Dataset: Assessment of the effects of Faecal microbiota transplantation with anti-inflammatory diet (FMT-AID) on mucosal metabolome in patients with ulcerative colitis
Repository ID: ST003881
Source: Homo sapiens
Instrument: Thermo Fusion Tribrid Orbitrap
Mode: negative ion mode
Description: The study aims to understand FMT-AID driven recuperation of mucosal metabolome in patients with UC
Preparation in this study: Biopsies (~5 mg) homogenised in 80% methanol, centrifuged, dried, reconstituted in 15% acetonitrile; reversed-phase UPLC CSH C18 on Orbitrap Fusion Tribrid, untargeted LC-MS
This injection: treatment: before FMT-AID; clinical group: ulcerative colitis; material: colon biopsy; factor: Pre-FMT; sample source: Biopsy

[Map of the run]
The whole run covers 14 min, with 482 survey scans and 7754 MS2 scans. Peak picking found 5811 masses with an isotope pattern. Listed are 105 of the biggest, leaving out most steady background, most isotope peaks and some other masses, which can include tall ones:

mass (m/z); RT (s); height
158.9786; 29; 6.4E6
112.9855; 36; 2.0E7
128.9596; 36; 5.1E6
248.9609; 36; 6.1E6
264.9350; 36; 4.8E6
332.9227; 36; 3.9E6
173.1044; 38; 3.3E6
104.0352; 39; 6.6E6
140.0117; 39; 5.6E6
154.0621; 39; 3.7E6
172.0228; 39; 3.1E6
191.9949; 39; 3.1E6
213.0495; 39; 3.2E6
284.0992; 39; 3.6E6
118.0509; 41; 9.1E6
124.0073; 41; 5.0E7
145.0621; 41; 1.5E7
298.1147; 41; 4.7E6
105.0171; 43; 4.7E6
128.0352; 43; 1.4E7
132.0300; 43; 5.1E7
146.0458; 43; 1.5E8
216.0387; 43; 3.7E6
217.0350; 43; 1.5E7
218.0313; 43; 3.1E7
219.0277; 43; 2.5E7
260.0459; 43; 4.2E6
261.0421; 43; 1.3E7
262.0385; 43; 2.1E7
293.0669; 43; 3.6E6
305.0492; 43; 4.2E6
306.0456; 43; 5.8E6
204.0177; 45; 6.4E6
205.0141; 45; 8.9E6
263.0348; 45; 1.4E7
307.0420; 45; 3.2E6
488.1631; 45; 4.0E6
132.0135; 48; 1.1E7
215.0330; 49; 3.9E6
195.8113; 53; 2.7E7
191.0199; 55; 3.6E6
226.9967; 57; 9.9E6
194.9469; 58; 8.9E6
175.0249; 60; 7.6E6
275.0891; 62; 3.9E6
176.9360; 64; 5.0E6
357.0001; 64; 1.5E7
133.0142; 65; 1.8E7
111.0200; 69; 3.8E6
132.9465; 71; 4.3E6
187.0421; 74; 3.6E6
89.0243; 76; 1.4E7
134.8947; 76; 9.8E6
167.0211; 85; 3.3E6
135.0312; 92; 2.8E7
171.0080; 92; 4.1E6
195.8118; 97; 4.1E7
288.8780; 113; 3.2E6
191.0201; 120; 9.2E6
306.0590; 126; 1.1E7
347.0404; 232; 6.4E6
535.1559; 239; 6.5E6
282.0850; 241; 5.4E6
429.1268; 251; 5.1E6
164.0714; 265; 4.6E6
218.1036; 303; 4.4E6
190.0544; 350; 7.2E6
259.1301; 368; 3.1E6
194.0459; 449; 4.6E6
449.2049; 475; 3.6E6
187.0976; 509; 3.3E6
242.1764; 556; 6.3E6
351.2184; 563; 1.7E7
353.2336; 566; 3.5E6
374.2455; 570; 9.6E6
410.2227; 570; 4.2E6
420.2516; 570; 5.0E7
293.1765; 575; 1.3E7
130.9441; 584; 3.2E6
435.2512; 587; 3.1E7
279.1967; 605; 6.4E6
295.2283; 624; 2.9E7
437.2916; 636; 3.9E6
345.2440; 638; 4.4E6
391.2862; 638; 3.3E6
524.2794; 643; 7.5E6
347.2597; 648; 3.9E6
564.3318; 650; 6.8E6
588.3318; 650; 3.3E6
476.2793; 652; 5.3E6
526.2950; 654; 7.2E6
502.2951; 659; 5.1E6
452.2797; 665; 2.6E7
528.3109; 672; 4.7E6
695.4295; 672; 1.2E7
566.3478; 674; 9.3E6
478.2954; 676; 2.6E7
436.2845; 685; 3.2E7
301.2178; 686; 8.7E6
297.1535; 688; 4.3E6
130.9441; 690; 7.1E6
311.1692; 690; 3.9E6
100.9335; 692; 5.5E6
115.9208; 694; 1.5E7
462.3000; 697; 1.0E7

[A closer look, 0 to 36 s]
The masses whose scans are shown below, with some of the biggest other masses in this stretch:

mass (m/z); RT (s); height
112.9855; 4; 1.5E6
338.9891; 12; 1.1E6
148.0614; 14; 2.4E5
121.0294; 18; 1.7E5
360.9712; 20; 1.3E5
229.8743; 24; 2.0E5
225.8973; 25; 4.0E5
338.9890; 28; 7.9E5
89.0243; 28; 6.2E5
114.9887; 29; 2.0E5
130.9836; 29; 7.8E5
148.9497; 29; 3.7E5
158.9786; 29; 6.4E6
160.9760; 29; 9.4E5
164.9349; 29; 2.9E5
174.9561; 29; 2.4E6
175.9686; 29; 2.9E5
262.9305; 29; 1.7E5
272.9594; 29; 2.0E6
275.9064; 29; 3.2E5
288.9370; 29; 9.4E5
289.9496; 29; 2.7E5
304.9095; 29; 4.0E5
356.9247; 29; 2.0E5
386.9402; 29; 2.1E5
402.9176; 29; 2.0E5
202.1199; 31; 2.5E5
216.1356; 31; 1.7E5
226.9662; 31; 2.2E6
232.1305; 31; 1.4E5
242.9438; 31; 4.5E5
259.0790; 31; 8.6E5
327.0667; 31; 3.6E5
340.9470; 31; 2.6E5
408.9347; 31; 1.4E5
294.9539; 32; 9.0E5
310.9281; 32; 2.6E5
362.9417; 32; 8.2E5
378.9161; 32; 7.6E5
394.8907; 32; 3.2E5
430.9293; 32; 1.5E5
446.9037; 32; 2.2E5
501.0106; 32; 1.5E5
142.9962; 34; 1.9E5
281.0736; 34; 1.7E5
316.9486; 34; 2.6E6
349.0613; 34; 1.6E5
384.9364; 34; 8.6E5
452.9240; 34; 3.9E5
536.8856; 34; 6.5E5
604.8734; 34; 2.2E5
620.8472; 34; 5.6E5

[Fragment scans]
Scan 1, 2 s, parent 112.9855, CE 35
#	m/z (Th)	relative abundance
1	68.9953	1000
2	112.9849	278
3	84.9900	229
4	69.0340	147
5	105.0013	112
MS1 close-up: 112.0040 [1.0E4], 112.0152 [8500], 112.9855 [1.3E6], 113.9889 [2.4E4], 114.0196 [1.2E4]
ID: Composition C2F3O2-; not identified further.
Annotated peaks: 68.9953 CF3- (loss of CO2); 84.9900 CF3O- (loss of CO); 112.9849 precursor

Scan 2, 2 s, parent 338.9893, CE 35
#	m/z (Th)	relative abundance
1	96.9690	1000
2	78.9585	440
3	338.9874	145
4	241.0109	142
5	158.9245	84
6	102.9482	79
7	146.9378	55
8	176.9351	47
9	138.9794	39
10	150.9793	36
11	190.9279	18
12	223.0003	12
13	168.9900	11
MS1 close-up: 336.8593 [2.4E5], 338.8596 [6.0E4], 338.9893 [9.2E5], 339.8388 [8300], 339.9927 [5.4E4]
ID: C6H13O12P2-; most likely C6H14O12P2 as [M-H]-. No structure assigned.
Annotated peaks: 78.9585 O3P-; 96.9690 H2O4P-; 241.0109 C6H10O8P- (loss of H3PO4); 338.9874 precursor

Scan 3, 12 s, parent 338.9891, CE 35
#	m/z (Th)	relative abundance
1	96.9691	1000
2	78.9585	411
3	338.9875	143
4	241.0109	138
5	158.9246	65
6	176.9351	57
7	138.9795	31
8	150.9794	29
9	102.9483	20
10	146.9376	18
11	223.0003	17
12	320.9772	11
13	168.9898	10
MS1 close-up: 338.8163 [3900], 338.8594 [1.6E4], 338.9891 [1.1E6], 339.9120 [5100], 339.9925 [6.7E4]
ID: C6H13O12P2-; most likely C6H14O12P2 as [M-H]-. No structure assigned.
Annotated peaks: 78.9585 O3P-; 96.9691 H2O4P-; 241.0109 C6H10O8P- (loss of H3PO4); 338.9875 precursor

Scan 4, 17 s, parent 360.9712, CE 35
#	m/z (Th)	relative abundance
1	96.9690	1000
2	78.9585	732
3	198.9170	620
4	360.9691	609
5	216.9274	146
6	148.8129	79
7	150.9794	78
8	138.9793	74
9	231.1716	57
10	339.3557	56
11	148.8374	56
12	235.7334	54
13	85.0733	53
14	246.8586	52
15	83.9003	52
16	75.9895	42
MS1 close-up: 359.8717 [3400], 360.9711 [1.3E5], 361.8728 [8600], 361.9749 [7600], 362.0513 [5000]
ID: C6H12NaO12P2-; most likely C6H14O12P2 as [M+Na-2H]-. No structure assigned. Likely class: Organooxygen compounds. This ion alone may not settle the call.
Annotated peaks: 78.9585 O3P-; 96.9690 H2O4P-; 138.9793 C2H4O5P-; 150.9794 C3H4O5P-; 198.9170 H2NaO7P2-; 216.9274 H4NaO8P2-; 360.9691 precursor

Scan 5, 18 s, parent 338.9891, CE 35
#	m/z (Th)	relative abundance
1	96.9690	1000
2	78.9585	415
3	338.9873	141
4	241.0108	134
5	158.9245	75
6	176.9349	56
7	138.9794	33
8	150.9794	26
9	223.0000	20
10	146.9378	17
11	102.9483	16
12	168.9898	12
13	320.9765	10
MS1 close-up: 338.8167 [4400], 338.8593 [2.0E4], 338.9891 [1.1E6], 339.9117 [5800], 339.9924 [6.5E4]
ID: C6H13O12P2-; most likely C6H14O12P2 as [M-H]-. No structure assigned.
Annotated peaks: 78.9585 O3P-; 96.9690 H2O4P-; 241.0108 C6H10O8P- (loss of H3PO4); 338.9873 precursor

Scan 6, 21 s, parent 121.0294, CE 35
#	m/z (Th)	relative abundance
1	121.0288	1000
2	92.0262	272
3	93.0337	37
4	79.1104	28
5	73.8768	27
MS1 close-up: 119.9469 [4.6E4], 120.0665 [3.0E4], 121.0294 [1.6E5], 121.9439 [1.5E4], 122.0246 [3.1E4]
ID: Composition C7H5O2-; not identified further.
Structure candidates for C7H6O2 [M-H]-, most likely first: 4-hydroxybenzaldehyde, O=Cc1ccc(O)cc1, p=7%; 2-Hydroxybenzaldehyde, O=Cc1ccccc1O, p=7%; 3-Hydroxybenzaldehyde, O=Cc1cccc(O)c1, p=6%; something else, p=80%
Annotated peaks: 92.0262 C6H4O-•; 93.0337 C6H5O- (loss of CO); 121.0288 precursor

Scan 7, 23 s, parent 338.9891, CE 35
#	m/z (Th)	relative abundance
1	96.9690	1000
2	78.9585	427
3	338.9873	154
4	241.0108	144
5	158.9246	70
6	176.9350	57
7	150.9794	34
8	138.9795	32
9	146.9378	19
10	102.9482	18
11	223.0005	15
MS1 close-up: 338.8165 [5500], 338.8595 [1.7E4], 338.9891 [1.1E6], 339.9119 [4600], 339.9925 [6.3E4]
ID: C6H13O12P2-; most likely C6H14O12P2 as [M-H]-. No structure assigned. Likely class: Organooxygen compounds.
Annotated peaks: 78.9585 O3P-; 96.9690 H2O4P-; 241.0108 C6H10O8P- (loss of H3PO4); 338.9873 precursor

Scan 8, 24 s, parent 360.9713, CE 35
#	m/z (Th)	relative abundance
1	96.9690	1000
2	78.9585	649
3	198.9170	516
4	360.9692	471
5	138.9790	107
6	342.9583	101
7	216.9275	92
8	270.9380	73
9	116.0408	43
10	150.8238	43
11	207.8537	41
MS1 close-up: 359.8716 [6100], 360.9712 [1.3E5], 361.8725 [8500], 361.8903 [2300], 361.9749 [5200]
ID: C6H12NaO12P2-; most likely C6H14O12P2 as [M+Na-2H]-. No structure assigned. Likely class: Organooxygen compounds. This ion alone may not settle the call.
Annotated peaks: 78.9585 O3P-; 96.9690 H2O4P-; 138.9790 C2H4O5P-; 198.9170 H2NaO7P2-; 216.9275 H4NaO8P2-; 270.9380 C3H6NaO9P2- (loss of C3H6O3); 342.9583 C6H10NaO11P2- (loss of H2O); 360.9692 precursor

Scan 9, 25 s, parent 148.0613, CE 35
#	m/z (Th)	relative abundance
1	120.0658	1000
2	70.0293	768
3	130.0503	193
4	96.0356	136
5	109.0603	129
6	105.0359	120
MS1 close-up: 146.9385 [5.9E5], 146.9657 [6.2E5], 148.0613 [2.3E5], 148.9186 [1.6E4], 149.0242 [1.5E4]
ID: Ion formula probably C5H10NO4-.
Structure candidates for C5H11NO4 [M-H]-, most likely first: N-[1,3-dihydroxy-2-(hydroxymethyl)propan-2-yl]formamide, O=CNC(CO)(CO)CO, p=24%; N-(2,3,4-trihydroxybutyl)formamide, O=CNCC(O)C(O)CO, p=10%; N-(1,3,4-trihydroxybutan-2-yl)formamide, O=CNC(CO)C(O)CO, p=4%; something else, p=62%
Annotated peaks: 70.0293 C3H4NO- (loss of C2H6O3); 120.0658 C4H10NO3- (loss of CO); 130.0503 C5H8NO3- (loss of H2O)

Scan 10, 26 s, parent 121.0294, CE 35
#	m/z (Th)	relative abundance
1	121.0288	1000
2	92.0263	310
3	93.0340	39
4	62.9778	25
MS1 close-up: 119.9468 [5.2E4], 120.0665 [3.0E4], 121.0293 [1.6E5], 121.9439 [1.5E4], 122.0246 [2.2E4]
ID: Composition C7H5O2-; not identified further.
Structure candidates for C7H6O2 [M-H]-, most likely first: 4-hydroxybenzaldehyde, O=Cc1ccc(O)cc1, p=8%; 2-Hydroxybenzaldehyde, O=Cc1ccccc1O, p=8%; 3-Hydroxybenzaldehyde, O=Cc1cccc(O)c1, p=7%; something else, p=77%
Annotated peaks: 92.0263 C6H4O-•; 93.0340 C6H5O- (loss of CO); 121.0288 precursor

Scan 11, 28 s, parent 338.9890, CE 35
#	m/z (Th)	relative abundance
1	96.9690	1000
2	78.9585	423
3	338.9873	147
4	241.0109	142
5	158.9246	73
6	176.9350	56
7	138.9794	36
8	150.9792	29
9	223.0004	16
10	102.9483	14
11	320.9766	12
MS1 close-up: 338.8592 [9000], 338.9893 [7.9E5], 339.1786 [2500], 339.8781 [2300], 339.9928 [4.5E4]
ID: C6H13O12P2-; most likely C6H14O12P2 as [M-H]-. No structure assigned.
Annotated peaks: 78.9585 O3P-; 96.9690 H2O4P-; 241.0109 C6H10O8P- (loss of H3PO4); 338.9873 precursor

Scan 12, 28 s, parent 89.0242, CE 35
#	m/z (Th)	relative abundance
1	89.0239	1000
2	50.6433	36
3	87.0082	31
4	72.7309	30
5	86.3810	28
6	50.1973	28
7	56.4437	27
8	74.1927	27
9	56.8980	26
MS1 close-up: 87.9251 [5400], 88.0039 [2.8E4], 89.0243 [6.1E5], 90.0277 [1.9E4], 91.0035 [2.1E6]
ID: Composition C3H5O3-; not identified further. A better scan would help confirm this.

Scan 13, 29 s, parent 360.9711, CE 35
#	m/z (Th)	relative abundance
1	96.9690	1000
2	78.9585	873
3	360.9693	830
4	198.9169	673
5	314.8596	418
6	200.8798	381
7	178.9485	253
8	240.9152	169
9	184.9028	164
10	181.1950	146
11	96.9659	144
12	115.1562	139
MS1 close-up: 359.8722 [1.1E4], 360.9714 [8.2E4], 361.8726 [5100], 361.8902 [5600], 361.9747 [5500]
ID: C6H12NaO12P2-; most likely C6H14O12P2 as [M+Na-2H]-. No structure assigned. This ion alone may not settle the call.
Annotated peaks: 78.9585 O3P-; 96.9690 H2O4P-; 198.9169 H2NaO7P2-; 360.9693 precursor

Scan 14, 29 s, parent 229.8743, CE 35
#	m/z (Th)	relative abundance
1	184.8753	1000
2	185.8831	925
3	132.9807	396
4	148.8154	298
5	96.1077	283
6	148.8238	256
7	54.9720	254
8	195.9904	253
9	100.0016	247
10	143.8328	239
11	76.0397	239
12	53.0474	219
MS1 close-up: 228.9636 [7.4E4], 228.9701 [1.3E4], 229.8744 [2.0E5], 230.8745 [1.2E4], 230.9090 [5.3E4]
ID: Reads as inorganic or metal-containing ion.

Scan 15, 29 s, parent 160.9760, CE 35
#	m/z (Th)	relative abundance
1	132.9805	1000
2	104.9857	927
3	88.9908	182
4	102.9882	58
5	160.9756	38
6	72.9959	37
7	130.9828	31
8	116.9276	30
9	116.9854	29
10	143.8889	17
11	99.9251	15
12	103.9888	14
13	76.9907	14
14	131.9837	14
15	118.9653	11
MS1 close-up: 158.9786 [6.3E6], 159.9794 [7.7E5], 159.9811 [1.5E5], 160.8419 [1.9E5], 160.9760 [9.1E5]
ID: Reads as inorganic or metal-containing ion.

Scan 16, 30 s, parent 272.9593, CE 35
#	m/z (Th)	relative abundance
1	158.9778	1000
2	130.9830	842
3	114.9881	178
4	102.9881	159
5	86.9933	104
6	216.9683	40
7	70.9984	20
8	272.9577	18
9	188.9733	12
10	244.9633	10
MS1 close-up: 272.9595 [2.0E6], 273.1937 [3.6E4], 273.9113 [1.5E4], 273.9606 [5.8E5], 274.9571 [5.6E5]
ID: Reads as inorganic or metal-containing ion.

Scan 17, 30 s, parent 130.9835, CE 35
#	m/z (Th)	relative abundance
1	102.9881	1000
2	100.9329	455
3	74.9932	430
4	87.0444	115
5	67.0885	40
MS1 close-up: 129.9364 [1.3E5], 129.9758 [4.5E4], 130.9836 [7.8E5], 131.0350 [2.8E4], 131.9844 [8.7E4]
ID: Mass differences fit CO to 102.9881. No confident formula. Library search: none.

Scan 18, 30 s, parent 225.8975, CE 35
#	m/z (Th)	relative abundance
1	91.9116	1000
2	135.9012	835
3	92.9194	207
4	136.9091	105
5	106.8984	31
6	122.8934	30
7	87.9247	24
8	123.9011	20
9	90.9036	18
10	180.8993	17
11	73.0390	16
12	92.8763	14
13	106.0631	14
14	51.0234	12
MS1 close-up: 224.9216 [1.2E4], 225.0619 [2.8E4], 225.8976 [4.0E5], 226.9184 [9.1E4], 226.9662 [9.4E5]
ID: Reads as inorganic or metal-containing ion.

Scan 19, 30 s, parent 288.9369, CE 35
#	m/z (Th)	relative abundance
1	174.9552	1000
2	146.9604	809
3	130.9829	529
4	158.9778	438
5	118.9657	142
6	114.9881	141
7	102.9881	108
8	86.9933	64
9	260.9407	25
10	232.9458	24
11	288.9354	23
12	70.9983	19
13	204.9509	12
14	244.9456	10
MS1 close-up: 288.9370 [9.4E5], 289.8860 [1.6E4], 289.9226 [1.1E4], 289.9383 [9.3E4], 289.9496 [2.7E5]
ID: Reads as inorganic or metal-containing ion.

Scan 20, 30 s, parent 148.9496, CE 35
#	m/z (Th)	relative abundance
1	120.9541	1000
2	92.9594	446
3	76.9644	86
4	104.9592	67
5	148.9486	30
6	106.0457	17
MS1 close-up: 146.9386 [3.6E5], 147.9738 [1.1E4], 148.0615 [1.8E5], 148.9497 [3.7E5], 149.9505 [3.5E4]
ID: Reads as inorganic or metal-containing ion.

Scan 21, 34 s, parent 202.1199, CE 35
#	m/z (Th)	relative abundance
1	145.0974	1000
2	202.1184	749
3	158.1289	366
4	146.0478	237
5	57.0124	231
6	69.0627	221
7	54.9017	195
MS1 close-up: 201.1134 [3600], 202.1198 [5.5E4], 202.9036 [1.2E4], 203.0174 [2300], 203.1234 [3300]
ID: C8H16N3O3-; most likely C8H17N3O3 as [M-H]-. No structure assigned.
Structure candidates for C8H17N3O3 [M-H]-, most likely first: GK dipeptide, NCCCCC(NC(=O)CN)C(=O)O, p=39%; 5-(methylcarbamoylamino)pentylcarbamic acid, CNC(=O)NCCCCCNC(=O)O, p=5%; something else, p=56%
Annotated peaks: 145.0974 C6H13N2O2- (loss of C2H3NO); 158.1289 C7H16N3O- (loss of CO2); 202.1184 precursor

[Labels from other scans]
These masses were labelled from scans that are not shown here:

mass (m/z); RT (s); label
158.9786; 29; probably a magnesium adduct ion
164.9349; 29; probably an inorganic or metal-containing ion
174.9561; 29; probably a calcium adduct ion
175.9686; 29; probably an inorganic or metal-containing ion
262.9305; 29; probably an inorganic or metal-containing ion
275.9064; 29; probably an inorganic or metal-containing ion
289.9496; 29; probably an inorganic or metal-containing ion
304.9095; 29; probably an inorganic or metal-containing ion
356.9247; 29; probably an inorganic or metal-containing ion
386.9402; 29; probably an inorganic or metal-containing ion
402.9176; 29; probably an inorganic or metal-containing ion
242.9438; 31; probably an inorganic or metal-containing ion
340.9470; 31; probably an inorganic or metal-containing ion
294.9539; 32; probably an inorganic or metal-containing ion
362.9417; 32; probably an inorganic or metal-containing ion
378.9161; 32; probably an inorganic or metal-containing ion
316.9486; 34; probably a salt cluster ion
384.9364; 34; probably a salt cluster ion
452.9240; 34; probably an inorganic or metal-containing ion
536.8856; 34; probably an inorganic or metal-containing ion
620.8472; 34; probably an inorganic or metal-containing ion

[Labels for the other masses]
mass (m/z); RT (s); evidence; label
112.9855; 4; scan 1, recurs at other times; C2F3O2- (perhaps background, or a peak's tail)
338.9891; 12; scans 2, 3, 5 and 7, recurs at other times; probably C6H14O12P2 [M-H]- (perhaps background, or a peak's tail)
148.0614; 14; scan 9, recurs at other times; tentatively C5H10NO4- (perhaps background, or a peak's tail)
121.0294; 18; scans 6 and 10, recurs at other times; C7H5O2- (perhaps background, or a peak's tail)
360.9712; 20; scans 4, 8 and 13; probably C6H14O12P2 [M+Na-2H]-
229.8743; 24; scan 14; probably an inorganic or metal-containing ion
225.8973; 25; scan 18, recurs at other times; probably an inorganic or metal-containing ion (perhaps background, or a peak's tail)
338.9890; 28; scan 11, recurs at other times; probably C6H14O12P2 [M-H]- (perhaps background, or a peak's tail)
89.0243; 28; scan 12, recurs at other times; probably C3H5O3- (perhaps background, or a peak's tail)
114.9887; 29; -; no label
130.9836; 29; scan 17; no label
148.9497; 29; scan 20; probably an inorganic or metal-containing ion
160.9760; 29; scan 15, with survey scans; probably an isotope peak of 158.9786
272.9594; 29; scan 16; probably an inorganic or metal-containing ion
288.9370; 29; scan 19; probably an inorganic or metal-containing ion
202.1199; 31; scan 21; probably C8H17N3O3 [M-H]-
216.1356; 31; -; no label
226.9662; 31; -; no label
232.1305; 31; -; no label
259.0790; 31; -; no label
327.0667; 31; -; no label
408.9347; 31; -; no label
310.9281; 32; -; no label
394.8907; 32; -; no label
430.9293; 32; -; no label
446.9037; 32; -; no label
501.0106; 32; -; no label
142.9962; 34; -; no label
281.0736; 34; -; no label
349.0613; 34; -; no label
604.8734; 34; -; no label